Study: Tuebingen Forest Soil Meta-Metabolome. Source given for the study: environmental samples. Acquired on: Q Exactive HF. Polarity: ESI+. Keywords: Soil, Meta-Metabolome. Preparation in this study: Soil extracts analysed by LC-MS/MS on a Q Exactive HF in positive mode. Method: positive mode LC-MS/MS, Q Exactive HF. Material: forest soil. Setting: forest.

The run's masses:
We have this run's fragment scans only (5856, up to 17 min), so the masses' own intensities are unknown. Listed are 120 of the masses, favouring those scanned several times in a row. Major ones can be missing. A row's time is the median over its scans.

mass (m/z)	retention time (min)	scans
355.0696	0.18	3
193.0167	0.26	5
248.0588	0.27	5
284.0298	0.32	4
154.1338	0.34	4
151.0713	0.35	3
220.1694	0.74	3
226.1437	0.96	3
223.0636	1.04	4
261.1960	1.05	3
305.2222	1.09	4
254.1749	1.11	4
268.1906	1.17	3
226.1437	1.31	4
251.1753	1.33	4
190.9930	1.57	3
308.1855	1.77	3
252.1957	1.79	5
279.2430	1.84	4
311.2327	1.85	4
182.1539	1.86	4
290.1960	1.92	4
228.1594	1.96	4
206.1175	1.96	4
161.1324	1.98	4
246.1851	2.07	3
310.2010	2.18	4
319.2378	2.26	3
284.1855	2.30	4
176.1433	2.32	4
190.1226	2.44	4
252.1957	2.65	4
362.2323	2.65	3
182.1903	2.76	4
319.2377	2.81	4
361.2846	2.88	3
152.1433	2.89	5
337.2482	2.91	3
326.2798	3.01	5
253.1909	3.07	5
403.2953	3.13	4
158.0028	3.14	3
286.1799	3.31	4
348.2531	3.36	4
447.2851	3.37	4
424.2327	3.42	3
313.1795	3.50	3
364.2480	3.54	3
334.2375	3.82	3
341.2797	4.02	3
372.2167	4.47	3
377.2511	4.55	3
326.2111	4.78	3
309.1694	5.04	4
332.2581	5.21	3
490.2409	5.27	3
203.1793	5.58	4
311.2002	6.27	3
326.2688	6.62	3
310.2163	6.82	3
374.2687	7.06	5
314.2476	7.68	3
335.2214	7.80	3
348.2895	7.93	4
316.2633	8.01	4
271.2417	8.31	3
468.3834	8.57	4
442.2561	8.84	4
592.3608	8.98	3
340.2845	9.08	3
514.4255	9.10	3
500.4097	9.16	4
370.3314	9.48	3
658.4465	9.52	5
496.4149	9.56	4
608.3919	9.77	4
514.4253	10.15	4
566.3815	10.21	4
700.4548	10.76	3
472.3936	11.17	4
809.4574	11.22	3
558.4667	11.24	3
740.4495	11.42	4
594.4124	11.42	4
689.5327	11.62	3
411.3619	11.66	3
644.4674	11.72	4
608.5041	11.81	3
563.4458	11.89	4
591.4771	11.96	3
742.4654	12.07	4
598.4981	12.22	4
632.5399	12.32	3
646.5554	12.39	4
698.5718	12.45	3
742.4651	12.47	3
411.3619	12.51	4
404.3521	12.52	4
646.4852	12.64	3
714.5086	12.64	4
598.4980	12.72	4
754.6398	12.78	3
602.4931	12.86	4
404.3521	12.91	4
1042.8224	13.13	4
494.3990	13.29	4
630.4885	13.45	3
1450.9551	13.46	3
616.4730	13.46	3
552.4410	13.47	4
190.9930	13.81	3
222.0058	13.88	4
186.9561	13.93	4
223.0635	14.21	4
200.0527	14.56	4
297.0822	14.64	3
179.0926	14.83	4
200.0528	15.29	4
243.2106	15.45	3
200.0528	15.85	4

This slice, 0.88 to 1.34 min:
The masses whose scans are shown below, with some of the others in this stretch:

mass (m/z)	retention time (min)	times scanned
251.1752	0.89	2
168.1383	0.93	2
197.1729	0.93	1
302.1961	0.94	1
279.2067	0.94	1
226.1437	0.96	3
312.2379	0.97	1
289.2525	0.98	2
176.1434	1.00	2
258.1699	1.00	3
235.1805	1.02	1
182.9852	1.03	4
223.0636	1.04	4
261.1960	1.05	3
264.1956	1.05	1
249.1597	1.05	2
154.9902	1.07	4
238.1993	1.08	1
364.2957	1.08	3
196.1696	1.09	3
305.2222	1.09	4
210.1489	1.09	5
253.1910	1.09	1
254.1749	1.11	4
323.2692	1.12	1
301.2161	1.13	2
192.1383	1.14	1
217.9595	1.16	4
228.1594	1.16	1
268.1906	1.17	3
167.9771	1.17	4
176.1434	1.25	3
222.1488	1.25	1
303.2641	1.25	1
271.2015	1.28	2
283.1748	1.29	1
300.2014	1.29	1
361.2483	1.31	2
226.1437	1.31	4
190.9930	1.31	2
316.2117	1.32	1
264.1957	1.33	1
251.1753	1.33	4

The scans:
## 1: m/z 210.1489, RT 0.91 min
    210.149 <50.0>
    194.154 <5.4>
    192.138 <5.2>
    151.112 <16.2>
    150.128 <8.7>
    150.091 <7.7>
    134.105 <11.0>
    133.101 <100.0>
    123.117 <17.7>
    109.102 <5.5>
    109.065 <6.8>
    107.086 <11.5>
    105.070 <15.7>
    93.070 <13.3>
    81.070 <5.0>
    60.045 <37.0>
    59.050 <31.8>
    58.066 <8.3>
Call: Ion formula C12H20NO2+; adduct and structure open. Estimated probability 1.00.
Assigned peaks:
  58.066 = C3H8N+ (C9H12O2 lost)
  59.050 = C3H7O+ (C9H13NO lost)
  60.045 = C2H6NO+ (C10H14O lost)
  81.070 = C6H9+ (C6H11NO2 lost)
  93.070 = C7H9+ (C5H11NO2 lost)
  105.070 = C8H9+ (C4H11NO2 lost)
  107.086 = C8H11+ (C4H9NO2 lost)
  109.065 = C7H9O+ (C5H11NO lost)
  109.102 = C8H13+ (C4H7NO2 lost)
  150.091 = C9H12NO+ (C3H8O lost)
  150.128 = C10H16N+ (C2H4O2 lost)
  151.112 = C10H15O+ (C2H5NO lost)
  192.138 = C12H18NO+ (H2O lost)
  210.149 = precursor

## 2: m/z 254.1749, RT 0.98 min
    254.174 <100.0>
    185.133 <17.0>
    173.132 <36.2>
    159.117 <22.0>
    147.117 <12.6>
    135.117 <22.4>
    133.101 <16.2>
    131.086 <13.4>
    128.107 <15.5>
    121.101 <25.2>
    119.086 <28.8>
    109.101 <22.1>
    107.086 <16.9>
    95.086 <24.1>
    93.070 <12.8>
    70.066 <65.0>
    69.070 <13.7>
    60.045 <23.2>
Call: Ion formula C14H24NO3+; adduct and structure open. Estimated probability 1.00.
Assigned peaks:
  69.070 = C5H9+ (C9H15NO3 lost)
  93.070 = C7H9+ (C7H15NO3 lost)
  95.086 = C7H11+ (C7H13NO3 lost)
  107.086 = C8H11+ (C6H13NO3 lost)
  109.101 = C8H13+ (C6H11NO3 lost)
  119.086 = C9H11+ (C5H13NO3 lost)
  254.174 = precursor

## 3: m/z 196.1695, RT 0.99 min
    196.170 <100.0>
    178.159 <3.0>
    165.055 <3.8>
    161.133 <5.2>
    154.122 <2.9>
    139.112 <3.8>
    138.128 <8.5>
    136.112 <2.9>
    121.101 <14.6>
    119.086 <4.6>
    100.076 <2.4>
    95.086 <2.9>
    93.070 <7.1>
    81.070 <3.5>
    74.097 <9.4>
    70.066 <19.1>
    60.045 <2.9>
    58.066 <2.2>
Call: Ion formula C12H22NO+; adduct and structure open. Estimated probability 0.97.
Assigned peaks:
  58.066 = C3H8N+ (C9H14O lost)
  60.045 = C2H6NO+ (C10H16 lost)
  70.066 = C4H8N+ (C8H14O lost)
  74.097 = C4H12N+ (C8H10O lost)
  81.070 = C6H9+ (C6H13NO lost)
  93.070 = C7H9+ (C5H13NO lost)
  95.086 = C7H11+ (C5H11NO lost)
  100.076 = C5H10NO+ (C7H12 lost)
  119.086 = C9H11+
  136.112 = C9H14N+ (C3H8O lost)
  138.128 = C9H16N+ (C3H6O lost)
  139.112 = C9H15O+ (C3H7N lost)
  154.122 = C9H16NO+ (C3H6 lost)
  178.159 = C12H20N+ (H2O lost)
  196.170 = precursor

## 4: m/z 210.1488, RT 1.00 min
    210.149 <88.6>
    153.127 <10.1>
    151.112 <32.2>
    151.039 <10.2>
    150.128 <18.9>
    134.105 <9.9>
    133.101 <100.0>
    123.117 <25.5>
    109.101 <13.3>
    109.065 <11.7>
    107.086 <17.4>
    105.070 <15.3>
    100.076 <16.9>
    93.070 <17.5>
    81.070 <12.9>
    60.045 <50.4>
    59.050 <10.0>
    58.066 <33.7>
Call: Ion formula C12H20NO2+; adduct and structure open. Estimated probability 1.00.
Assigned peaks:
  58.066 = C3H8N+ (C9H12O2 lost)
  59.050 = C3H7O+ (C9H13NO lost)
  60.045 = C2H6NO+ (C10H14O lost)
  81.070 = C6H9+ (C6H11NO2 lost)
  93.070 = C7H9+ (C5H11NO2 lost)
  100.076 = C5H10NO+ (C7H10O lost)
  105.070 = C8H9+ (C4H11NO2 lost)
  107.086 = C8H11+ (C4H9NO2 lost)
  109.065 = C7H9O+ (C5H11NO lost)
  109.101 = C8H13+ (C4H7NO2 lost)
  150.128 = C10H16N+ (C2H4O2 lost)
  151.112 = C10H15O+ (C2H5NO lost)
  153.127 = C10H17O+ (C2H3NO lost)
  210.149 = precursor

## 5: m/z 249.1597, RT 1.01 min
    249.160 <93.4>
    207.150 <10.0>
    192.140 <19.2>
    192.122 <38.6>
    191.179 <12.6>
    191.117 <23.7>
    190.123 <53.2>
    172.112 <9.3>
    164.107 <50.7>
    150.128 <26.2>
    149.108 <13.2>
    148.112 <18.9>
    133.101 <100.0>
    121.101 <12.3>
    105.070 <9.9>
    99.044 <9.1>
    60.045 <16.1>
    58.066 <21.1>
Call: Ion formula probably C14H21N2O2+. This ion alone may not settle the call. Estimated probability 0.76.
Assigned peaks:
  58.066 = C3H8N+ (C11H13NO2 lost)
  60.045 = C2H6NO+ (C12H15NO lost)
  99.044 = C5H7O2+ (C9H14N2 lost)
  105.070 = C8H9+ (C6H12N2O2 lost)
  148.112 = C10H14N+ (C4H7NO2 lost)
  149.108 = C9H13N2+ (C5H8O2 lost)
  150.128 = C10H16N+ (C4H5NO2 lost)
  164.107 = C10H14NO+ (C4H7NO lost)
  172.112 = C12H14N+ (C2H7NO2 lost)
  190.123 = C12H16NO+ (C2H5NO lost)
  191.117 = C11H15N2O+ (C3H6O lost)
  207.150 = C12H19N2O+ (C2H2O lost)
  249.160 = precursor

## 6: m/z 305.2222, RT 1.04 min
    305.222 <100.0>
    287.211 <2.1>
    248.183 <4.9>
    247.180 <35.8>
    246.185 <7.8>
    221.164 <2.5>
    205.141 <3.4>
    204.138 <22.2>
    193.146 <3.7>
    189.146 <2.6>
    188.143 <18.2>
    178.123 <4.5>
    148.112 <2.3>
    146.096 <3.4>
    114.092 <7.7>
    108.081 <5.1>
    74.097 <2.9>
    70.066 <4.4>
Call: Ion C18H29N2O2+, likely [M+H]+ of C18H28N2O2; structure open. Estimated probability 0.81.
Assigned peaks:
  70.066 = C4H8N+
  74.097 = C4H12N+
  108.081 = C7H10N+ (C11H19NO2 lost)
  114.092 = C6H12NO+ (C12H17NO lost)
  146.096 = C10H12N+ (C8H17NO2 lost)
  148.112 = C10H14N+ (C8H15NO2 lost)
  178.123 = C11H16NO+ (C7H13NO lost)
  188.143 = C13H18N+ (C5H11NO2 lost)
  193.146 = C12H19NO+•
  204.138 = C13H18NO+ (C5H11NO lost)
  246.185 = C16H24NO+ (C2H5NO lost)
  247.180 = C15H23N2O+ (C3H6O lost)
  305.222 = precursor

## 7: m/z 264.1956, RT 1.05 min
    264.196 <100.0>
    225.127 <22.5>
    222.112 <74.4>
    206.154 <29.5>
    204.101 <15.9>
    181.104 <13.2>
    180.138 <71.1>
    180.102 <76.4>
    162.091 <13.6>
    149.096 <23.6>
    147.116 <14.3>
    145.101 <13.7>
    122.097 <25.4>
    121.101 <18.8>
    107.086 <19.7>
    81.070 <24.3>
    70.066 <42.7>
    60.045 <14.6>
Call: Ion formula C16H26NO2+; adduct and structure open. Estimated probability 0.99.
Assigned peaks:
  60.045 = C2H6NO+
  70.066 = C4H8N+ (C12H18O2 lost)
  81.070 = C6H9+ (C10H17NO2 lost)
  107.086 = C8H11+ (C8H15NO2 lost)
  122.097 = C8H12N+ (C8H14O2 lost)
  149.096 = C10H13O+ (C6H13NO lost)
  162.091 = C10H12NO+ (C6H14O lost)
  180.102 = C10H14NO2+ (C6H12 lost)
  180.138 = C11H18NO+ (C5H8O lost)
  206.154 = C13H20NO+ (C3H6O lost)
  264.196 = precursor

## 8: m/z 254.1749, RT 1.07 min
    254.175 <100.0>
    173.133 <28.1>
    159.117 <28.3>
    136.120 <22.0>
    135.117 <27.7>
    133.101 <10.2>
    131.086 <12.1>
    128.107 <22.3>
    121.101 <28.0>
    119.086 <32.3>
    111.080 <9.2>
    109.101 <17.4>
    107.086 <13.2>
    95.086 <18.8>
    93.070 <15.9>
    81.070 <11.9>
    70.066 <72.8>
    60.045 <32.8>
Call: Ion formula C14H24NO3+; adduct and structure open. Estimated probability 1.00.
Assigned peaks:
  81.070 = C6H9+ (C8H15NO3 lost)
  93.070 = C7H9+ (C7H15NO3 lost)
  95.086 = C7H11+ (C7H13NO3 lost)
  107.086 = C8H11+ (C6H13NO3 lost)
  109.101 = C8H13+ (C6H11NO3 lost)
  111.080 = C7H11O+ (C7H13NO2 lost)
  119.086 = C9H11+ (C5H13NO3 lost)
  254.175 = precursor

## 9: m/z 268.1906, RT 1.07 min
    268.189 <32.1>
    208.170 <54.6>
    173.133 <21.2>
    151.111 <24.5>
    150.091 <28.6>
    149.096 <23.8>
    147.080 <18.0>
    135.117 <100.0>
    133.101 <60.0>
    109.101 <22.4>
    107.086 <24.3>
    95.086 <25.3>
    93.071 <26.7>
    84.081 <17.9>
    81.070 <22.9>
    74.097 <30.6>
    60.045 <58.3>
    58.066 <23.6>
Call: Ion formula C15H26NO3+; adduct and structure open. Estimated probability 1.00.
Assigned peaks:
  81.070 = C6H9+ (C9H17NO3 lost)
  93.071 = C7H9+ (C8H17NO3 lost)
  95.086 = C7H11+ (C8H15NO3 lost)
  107.086 = C8H11+ (C7H15NO3 lost)
  109.101 = C8H13+ (C7H13NO3 lost)
  147.080 = C10H11O+
  149.096 = C10H13O+ (C5H13NO2 lost)
  150.091 = C9H12NO+ (C6H14O2 lost)
  151.111 = C10H15O+ (C5H11NO2 lost)
  208.170 = C13H22NO+ (C2H4O2 lost)
  268.189 = precursor

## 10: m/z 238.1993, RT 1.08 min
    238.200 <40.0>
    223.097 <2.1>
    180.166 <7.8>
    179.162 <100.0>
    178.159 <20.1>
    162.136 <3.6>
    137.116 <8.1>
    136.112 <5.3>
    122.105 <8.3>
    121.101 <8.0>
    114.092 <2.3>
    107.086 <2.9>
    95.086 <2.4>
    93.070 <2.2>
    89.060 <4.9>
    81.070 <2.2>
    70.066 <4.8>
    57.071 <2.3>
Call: Ion formula C14H25N2O+; adduct and structure open. What was isolated is the M+1 isotope of that ion.

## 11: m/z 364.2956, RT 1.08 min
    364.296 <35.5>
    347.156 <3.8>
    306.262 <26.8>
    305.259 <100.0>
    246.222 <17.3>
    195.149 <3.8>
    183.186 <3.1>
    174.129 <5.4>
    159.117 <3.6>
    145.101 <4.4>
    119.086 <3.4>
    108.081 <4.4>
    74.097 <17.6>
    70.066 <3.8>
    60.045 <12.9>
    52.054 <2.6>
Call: Ion formula C21H38N3O2+; adduct and structure open. This ion alone may not settle the call. Estimated probability 0.92.
Assigned peaks:
  60.045 = C2H6NO+
  74.097 = C4H12N+
  108.081 = C7H10N+
  174.129 = C12H16N+ (C9H22N2O2 lost)
  246.222 = C17H28N+ (C4H10N2O2 lost)
  305.259 = C19H33N2O+ (C2H5NO lost)
  364.296 = precursor

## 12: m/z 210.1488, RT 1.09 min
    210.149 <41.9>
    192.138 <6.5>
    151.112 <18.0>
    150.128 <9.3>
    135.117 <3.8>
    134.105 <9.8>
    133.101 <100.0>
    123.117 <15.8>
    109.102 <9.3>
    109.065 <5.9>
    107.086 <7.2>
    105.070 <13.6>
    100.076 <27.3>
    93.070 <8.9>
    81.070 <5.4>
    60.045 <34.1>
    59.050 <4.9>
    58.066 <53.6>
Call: Ion formula C12H20NO2+; adduct and structure open. Estimated probability 0.99.
Assigned peaks:
  58.066 = C3H8N+ (C9H12O2 lost)
  59.050 = C3H7O+ (C9H13NO lost)
  60.045 = C2H6NO+ (C10H14O lost)
  81.070 = C6H9+ (C6H11NO2 lost)
  93.070 = C7H9+ (C5H11NO2 lost)
  100.076 = C5H10NO+ (C7H10O lost)
  105.070 = C8H9+ (C4H11NO2 lost)
  107.086 = C8H11+ (C4H9NO2 lost)
  109.065 = C7H9O+ (C5H11NO lost)
  109.102 = C8H13+ (C4H7NO2 lost)
  150.128 = C10H16N+ (C2H4O2 lost)
  151.112 = C10H15O+ (C2H5NO lost)
  192.138 = C12H18NO+ (H2O lost)
  210.149 = precursor

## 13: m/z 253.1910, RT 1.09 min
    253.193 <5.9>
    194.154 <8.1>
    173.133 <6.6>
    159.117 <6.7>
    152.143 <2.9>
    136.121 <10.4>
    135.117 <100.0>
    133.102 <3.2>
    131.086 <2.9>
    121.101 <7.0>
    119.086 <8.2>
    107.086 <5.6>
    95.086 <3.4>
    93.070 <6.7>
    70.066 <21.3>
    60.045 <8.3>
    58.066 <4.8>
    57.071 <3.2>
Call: Ion formula probably C14H25N2O2+. Estimated probability 0.53.
Assigned peaks:
  58.066 = C3H8N+ (C11H17NO2 lost)
  60.045 = C2H6NO+ (C12H19NO lost)
  70.066 = C4H8N+ (C10H17NO2 lost)
  93.070 = C7H9+ (C7H16N2O2 lost)
  107.086 = C8H11+ (C6H14N2O2 lost)
  119.086 = C9H11+ (C5H14N2O2 lost)
  194.154 = C12H20NO+ (C2H5NO lost)
  253.193 = precursor

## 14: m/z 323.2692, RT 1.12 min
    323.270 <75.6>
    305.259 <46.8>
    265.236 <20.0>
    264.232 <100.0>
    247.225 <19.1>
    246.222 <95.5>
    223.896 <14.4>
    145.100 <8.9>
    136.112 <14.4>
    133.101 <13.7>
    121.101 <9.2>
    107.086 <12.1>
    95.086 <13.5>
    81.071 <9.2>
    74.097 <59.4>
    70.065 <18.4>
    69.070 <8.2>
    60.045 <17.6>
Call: Ion formula C19H35N2O2+; adduct and structure open. Estimated probability 0.94.
Assigned peaks:
  60.045 = C2H6NO+
  69.070 = C5H9+
  70.065 = C4H8N+
  74.097 = C4H12N+
  81.071 = C6H9+
  95.086 = C7H11+
  107.086 = C8H11+
  136.112 = C9H14N+ (C10H21NO2 lost)
  246.222 = C17H28N+ (C2H7NO2 lost)
  264.232 = C17H30NO+ (C2H5NO lost)
  305.259 = C19H33N2O+ (H2O lost)
  323.270 = precursor

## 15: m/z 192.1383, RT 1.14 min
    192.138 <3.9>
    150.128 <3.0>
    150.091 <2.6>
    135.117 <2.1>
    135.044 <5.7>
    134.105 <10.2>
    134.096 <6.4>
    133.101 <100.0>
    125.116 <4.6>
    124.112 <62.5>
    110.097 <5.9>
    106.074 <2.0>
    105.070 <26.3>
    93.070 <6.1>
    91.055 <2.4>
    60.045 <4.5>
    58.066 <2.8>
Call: Ion formula C12H18NO+; adduct and structure open. Estimated probability 0.97.
Assigned peaks:
  60.045 = C2H6NO+ (C10H12 lost)
  93.070 = C7H9+ (C5H9NO lost)
  105.070 = C8H9+ (C4H9NO lost)
  110.097 = C7H12N+ (C5H6O lost)
  124.112 = C8H14N+ (C4H4O lost)
  134.096 = C9H12N+ (C3H6O lost)
  192.138 = precursor

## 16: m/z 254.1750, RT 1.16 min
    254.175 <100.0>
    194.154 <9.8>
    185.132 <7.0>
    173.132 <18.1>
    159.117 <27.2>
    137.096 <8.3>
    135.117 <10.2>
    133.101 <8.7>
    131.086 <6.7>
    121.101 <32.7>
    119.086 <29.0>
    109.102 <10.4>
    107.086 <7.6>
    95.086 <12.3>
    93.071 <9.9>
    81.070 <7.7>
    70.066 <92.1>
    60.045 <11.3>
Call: Ion formula C14H24NO3+; adduct and structure open. Estimated probability 1.00.
Assigned peaks:
  81.070 = C6H9+ (C8H15NO3 lost)
  93.071 = C7H9+ (C7H15NO3 lost)
  95.086 = C7H11+ (C7H13NO3 lost)
  107.086 = C8H11+ (C6H13NO3 lost)
  109.102 = C8H13+ (C6H11NO3 lost)
  119.086 = C9H11+ (C5H13NO3 lost)
  137.096 = C9H13O+ (C5H11NO2 lost)
  194.154 = C12H20NO+ (C2H4O2 lost)
  254.175 = precursor

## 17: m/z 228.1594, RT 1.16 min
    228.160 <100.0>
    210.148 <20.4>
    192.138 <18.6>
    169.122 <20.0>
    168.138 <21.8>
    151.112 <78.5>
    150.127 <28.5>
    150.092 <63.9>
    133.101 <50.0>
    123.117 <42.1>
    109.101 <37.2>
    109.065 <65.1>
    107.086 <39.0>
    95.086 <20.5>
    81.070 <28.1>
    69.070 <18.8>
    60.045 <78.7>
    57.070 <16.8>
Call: Ion formula C12H22NO3+; adduct and structure open. Estimated probability 1.00.
Assigned peaks:
  57.070 = C4H9+ (C8H13NO3 lost)
  60.045 = C2H6NO+ (C10H16O2 lost)
  69.070 = C5H9+ (C7H13NO3 lost)
  81.070 = C6H9+ (C6H13NO3 lost)
  95.086 = C7H11+ (C5H11NO3 lost)
  107.086 = C8H11+ (C4H11NO3 lost)
  109.065 = C7H9O+ (C5H13NO2 lost)
  109.101 = C8H13+ (C4H9NO3 lost)
  150.092 = C9H12NO+
  150.127 = C10H16N+ (C2H6O3 lost)
  151.112 = C10H15O+ (C2H7NO2 lost)
  168.138 = C10H18NO+ (C2H4O2 lost)
  169.122 = C10H17O2+ (C2H5NO lost)
  192.138 = C12H18NO+ (2 H2O lost)
  210.148 = C12H20NO2+ (H2O lost)
  228.160 = precursor

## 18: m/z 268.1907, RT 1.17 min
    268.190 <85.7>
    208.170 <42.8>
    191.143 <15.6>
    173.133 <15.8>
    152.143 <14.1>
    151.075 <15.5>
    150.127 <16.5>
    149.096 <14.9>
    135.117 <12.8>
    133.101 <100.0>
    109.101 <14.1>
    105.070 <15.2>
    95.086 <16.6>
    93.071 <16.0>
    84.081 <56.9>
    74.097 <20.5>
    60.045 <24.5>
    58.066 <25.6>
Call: Ion formula C15H26NO3+; adduct and structure open. Estimated probability 1.00.
Assigned peaks:
  93.071 = C7H9+ (C8H17NO3 lost)
  95.086 = C7H11+ (C8H15NO3 lost)
  105.070 = C8H9+ (C7H17NO3 lost)
  109.101 = C8H13+ (C7H13NO3 lost)
  149.096 = C10H13O+ (C5H13NO2 lost)
  150.127 = C10H16N+ (C5H10O3 lost)
  151.075 = C9H11O2+ (C6H15NO lost)
  152.143 = C10H18N+ (C5H8O3 lost)
  191.143 = C13H19O+ (C2H7NO2 lost)
  208.170 = C13H22NO+ (C2H4O2 lost)
  268.190 = precursor

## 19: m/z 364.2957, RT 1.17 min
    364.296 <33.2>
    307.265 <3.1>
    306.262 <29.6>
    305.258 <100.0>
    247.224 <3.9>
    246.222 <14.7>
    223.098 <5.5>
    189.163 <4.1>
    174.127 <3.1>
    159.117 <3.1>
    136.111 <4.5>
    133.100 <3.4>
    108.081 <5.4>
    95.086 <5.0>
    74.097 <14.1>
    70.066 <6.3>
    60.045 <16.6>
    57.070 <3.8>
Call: Ion formula C21H38N3O2+; adduct and structure open. This ion alone may not settle the call. Estimated probability 0.91.
Assigned peaks:
  60.045 = C2H6NO+
  70.066 = C4H8N+
  74.097 = C4H12N+
  95.086 = C7H11+
  108.081 = C7H10N+
  136.111 = C9H14N+
  189.163 = C14H21+ (C7H17N3O2 lost)
  246.222 = C17H28N+ (C4H10N2O2 lost)
  305.258 = C19H33N2O+ (C2H5NO lost)
  364.296 = precursor

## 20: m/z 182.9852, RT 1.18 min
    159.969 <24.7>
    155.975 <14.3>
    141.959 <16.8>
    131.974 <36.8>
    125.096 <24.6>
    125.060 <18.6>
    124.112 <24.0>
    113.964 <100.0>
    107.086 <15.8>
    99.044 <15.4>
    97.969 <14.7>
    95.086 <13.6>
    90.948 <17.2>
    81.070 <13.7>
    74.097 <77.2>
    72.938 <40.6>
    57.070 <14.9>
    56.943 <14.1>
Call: Likely iron adduct ion: FeC5H7N2O2+. This scan alone may not settle the call. Estimated probability 0.92.

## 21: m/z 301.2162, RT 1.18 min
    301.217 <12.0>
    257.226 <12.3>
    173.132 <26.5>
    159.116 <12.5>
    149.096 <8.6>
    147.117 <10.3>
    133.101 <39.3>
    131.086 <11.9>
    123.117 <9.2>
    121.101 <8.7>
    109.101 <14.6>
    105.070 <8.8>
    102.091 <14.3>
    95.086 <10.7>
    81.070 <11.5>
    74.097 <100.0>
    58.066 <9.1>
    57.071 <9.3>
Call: Ion formula C20H29O2+; adduct and structure open. Estimated probability 1.00.
Assigned peaks:
  57.071 = C4H9+
  81.070 = C6H9+
  95.086 = C7H11+
  105.070 = C8H9+ (C12H20O2 lost)
  109.101 = C8H13+ (C12H16O2 lost)
  149.096 = C10H13O+ (C10H16O lost)
  257.226 = C19H29+ (CO2 lost)
  301.217 = precursor

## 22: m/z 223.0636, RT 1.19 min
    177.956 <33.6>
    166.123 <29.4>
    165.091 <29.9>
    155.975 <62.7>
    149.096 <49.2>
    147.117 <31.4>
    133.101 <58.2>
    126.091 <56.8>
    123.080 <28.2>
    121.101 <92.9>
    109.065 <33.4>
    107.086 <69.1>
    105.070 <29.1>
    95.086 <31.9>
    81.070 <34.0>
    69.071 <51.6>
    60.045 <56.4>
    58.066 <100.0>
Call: Likely inorganic or metal-containing ion. This scan alone may not settle the call. Estimated probability 0.78.

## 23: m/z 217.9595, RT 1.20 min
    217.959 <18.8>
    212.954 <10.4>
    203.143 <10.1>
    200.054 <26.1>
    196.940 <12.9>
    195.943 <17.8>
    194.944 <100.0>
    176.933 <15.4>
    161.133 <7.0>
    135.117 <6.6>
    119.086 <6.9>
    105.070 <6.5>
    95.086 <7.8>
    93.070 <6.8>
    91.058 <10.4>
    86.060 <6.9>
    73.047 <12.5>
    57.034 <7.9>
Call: Likely inorganic or metal-containing ion. This scan alone may not settle the call. Estimated probability 0.78.

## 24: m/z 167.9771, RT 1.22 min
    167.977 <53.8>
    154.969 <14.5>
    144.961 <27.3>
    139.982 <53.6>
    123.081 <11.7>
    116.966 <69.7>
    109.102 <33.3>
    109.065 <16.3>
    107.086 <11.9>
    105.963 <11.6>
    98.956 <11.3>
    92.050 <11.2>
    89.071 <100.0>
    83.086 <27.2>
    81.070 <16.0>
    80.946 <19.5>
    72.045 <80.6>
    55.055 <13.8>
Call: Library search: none. No formula scored well. Neutral losses: CO to 139.982.

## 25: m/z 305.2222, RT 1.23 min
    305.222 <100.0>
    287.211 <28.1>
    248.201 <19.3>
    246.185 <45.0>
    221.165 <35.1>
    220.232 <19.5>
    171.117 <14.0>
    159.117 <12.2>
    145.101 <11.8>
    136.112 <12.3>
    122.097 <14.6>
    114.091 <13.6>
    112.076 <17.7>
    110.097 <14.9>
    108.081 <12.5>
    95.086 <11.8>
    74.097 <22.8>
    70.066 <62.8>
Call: Ion formula probably C18H29N2O2+. Estimated probability 0.77.
Assigned peaks:
  70.066 = C4H8N+
  74.097 = C4H12N+
  95.086 = C7H11+
  108.081 = C7H10N+ (C11H19NO2 lost)
  110.097 = C7H12N+ (C11H17NO2 lost)
  112.076 = C6H10NO+ (C12H19NO lost)
  114.091 = C6H12NO+ (C12H17NO lost)
  122.097 = C8H12N+ (C10H17NO2 lost)
  136.112 = C9H14N+ (C9H15NO2 lost)
  221.165 = C13H21N2O+ (C5H8O lost)
  246.185 = C16H24NO+ (C2H5NO lost)
  248.201 = C16H26NO+ (C2H3NO lost)
  287.211 = C18H27N2O+ (H2O lost)
  305.222 = precursor

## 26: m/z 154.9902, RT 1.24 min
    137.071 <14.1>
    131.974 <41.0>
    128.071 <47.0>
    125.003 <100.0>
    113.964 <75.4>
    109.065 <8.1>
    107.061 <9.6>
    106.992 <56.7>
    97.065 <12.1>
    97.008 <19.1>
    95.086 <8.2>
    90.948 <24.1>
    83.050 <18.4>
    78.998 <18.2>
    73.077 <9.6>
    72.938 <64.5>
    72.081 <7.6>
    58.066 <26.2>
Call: Likely iron adduct ion: FeC4H7N2O+. Estimated probability 0.90.

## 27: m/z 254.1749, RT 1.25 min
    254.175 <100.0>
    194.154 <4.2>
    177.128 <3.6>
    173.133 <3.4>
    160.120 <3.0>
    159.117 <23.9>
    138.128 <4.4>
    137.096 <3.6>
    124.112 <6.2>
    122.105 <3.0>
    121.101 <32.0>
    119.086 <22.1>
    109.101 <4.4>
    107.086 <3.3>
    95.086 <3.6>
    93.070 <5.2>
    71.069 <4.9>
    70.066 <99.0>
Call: Ion formula C14H24NO3+; adduct and structure open. Estimated probability 1.00.
Assigned peaks:
  93.070 = C7H9+ (C7H15NO3 lost)
  109.101 = C8H13+ (C6H11NO3 lost)
  119.086 = C9H11+ (C5H13NO3 lost)
  194.154 = C12H20NO+ (C2H4O2 lost)
  254.175 = precursor

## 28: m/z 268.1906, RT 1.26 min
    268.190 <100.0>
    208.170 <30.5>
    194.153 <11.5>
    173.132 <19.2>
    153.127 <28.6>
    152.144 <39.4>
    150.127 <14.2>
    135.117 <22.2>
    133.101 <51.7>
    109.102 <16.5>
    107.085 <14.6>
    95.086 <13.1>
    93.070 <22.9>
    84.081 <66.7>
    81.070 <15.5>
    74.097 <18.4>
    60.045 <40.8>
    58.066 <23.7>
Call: Ion formula C15H26NO3+; adduct and structure open. Estimated probability 1.00.
Assigned peaks:
  81.070 = C6H9+ (C9H17NO3 lost)
  93.070 = C7H9+ (C8H17NO3 lost)
  95.086 = C7H11+ (C8H15NO3 lost)
  107.085 = C8H11+ (C7H15NO3 lost)
  109.102 = C8H13+ (C7H13NO3 lost)
  150.127 = C10H16N+ (C5H10O3 lost)
  152.144 = C10H18N+ (C5H8O3 lost)
  153.127 = C10H17O+ (C5H9NO2 lost)
  208.170 = C13H22NO+ (C2H4O2 lost)
  268.190 = precursor

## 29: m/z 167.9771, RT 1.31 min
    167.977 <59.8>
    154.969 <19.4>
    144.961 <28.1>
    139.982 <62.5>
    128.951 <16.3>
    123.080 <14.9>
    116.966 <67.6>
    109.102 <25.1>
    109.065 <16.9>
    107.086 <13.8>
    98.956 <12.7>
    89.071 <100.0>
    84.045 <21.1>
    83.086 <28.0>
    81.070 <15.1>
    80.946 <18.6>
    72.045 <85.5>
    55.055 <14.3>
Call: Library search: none. No formula scored well. Neutral losses: CO to 139.982.

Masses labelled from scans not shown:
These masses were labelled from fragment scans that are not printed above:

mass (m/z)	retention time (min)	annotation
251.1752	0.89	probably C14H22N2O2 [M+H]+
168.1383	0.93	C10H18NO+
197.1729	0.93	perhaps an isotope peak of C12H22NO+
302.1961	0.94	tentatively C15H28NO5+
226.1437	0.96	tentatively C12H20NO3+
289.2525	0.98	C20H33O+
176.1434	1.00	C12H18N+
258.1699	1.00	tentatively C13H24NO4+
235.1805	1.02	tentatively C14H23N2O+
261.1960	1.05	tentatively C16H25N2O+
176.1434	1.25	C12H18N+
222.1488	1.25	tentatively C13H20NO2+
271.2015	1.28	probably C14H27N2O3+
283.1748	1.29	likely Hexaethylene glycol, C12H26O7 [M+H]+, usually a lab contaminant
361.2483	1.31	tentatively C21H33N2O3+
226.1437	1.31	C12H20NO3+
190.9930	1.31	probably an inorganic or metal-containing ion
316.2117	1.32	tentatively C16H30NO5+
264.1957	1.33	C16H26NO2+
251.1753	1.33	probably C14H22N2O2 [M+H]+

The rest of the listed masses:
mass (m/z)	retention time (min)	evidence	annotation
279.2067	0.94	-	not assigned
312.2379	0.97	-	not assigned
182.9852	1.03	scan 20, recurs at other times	probably an iron adduct ion (perhaps background, or a peak's tail)
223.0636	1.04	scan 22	probably an inorganic or metal-containing ion
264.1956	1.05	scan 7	C16H26NO2+
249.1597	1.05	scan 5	tentatively C14H21N2O2+
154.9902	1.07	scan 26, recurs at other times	probably an iron adduct ion (perhaps background, or a peak's tail)
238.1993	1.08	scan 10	perhaps an isotope peak of C14H25N2O+
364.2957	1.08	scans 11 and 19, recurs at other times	probably C21H38N3O2+ (perhaps background, or a peak's tail)
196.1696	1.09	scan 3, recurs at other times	C12H22NO+ (perhaps background, or a peak's tail)
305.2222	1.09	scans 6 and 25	probably C18H28N2O2 [M+H]+
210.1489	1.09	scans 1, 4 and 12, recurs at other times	C12H20NO2+ (perhaps background, or a peak's tail)
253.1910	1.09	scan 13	tentatively C14H25N2O2+
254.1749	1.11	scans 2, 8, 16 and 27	C14H24NO3+
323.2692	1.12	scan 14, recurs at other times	C19H35N2O2+ (perhaps background, or a peak's tail)
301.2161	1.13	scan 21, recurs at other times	C20H29O2+ (perhaps background, or a peak's tail)
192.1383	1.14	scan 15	C12H18NO+
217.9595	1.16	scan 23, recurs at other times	probably an inorganic or metal-containing ion (perhaps background, or a peak's tail)
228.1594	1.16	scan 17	C12H22NO3+
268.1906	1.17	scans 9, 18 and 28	C15H26NO3+
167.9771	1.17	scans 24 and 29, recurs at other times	not assigned (perhaps background, or a peak's tail)
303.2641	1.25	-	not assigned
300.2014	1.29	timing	probably [M+NH4]+ of the molecule that gives 283.1748 (likely Hexaethylene glycol), usually a lab contaminant

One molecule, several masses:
- At 1.29 min, 2 masses probably come from one molecule, likely Hexaethylene glycol (C12H26O7), usually a lab contaminant: 283.1748 [M+H]+ and 300.2014 [M+NH4]+.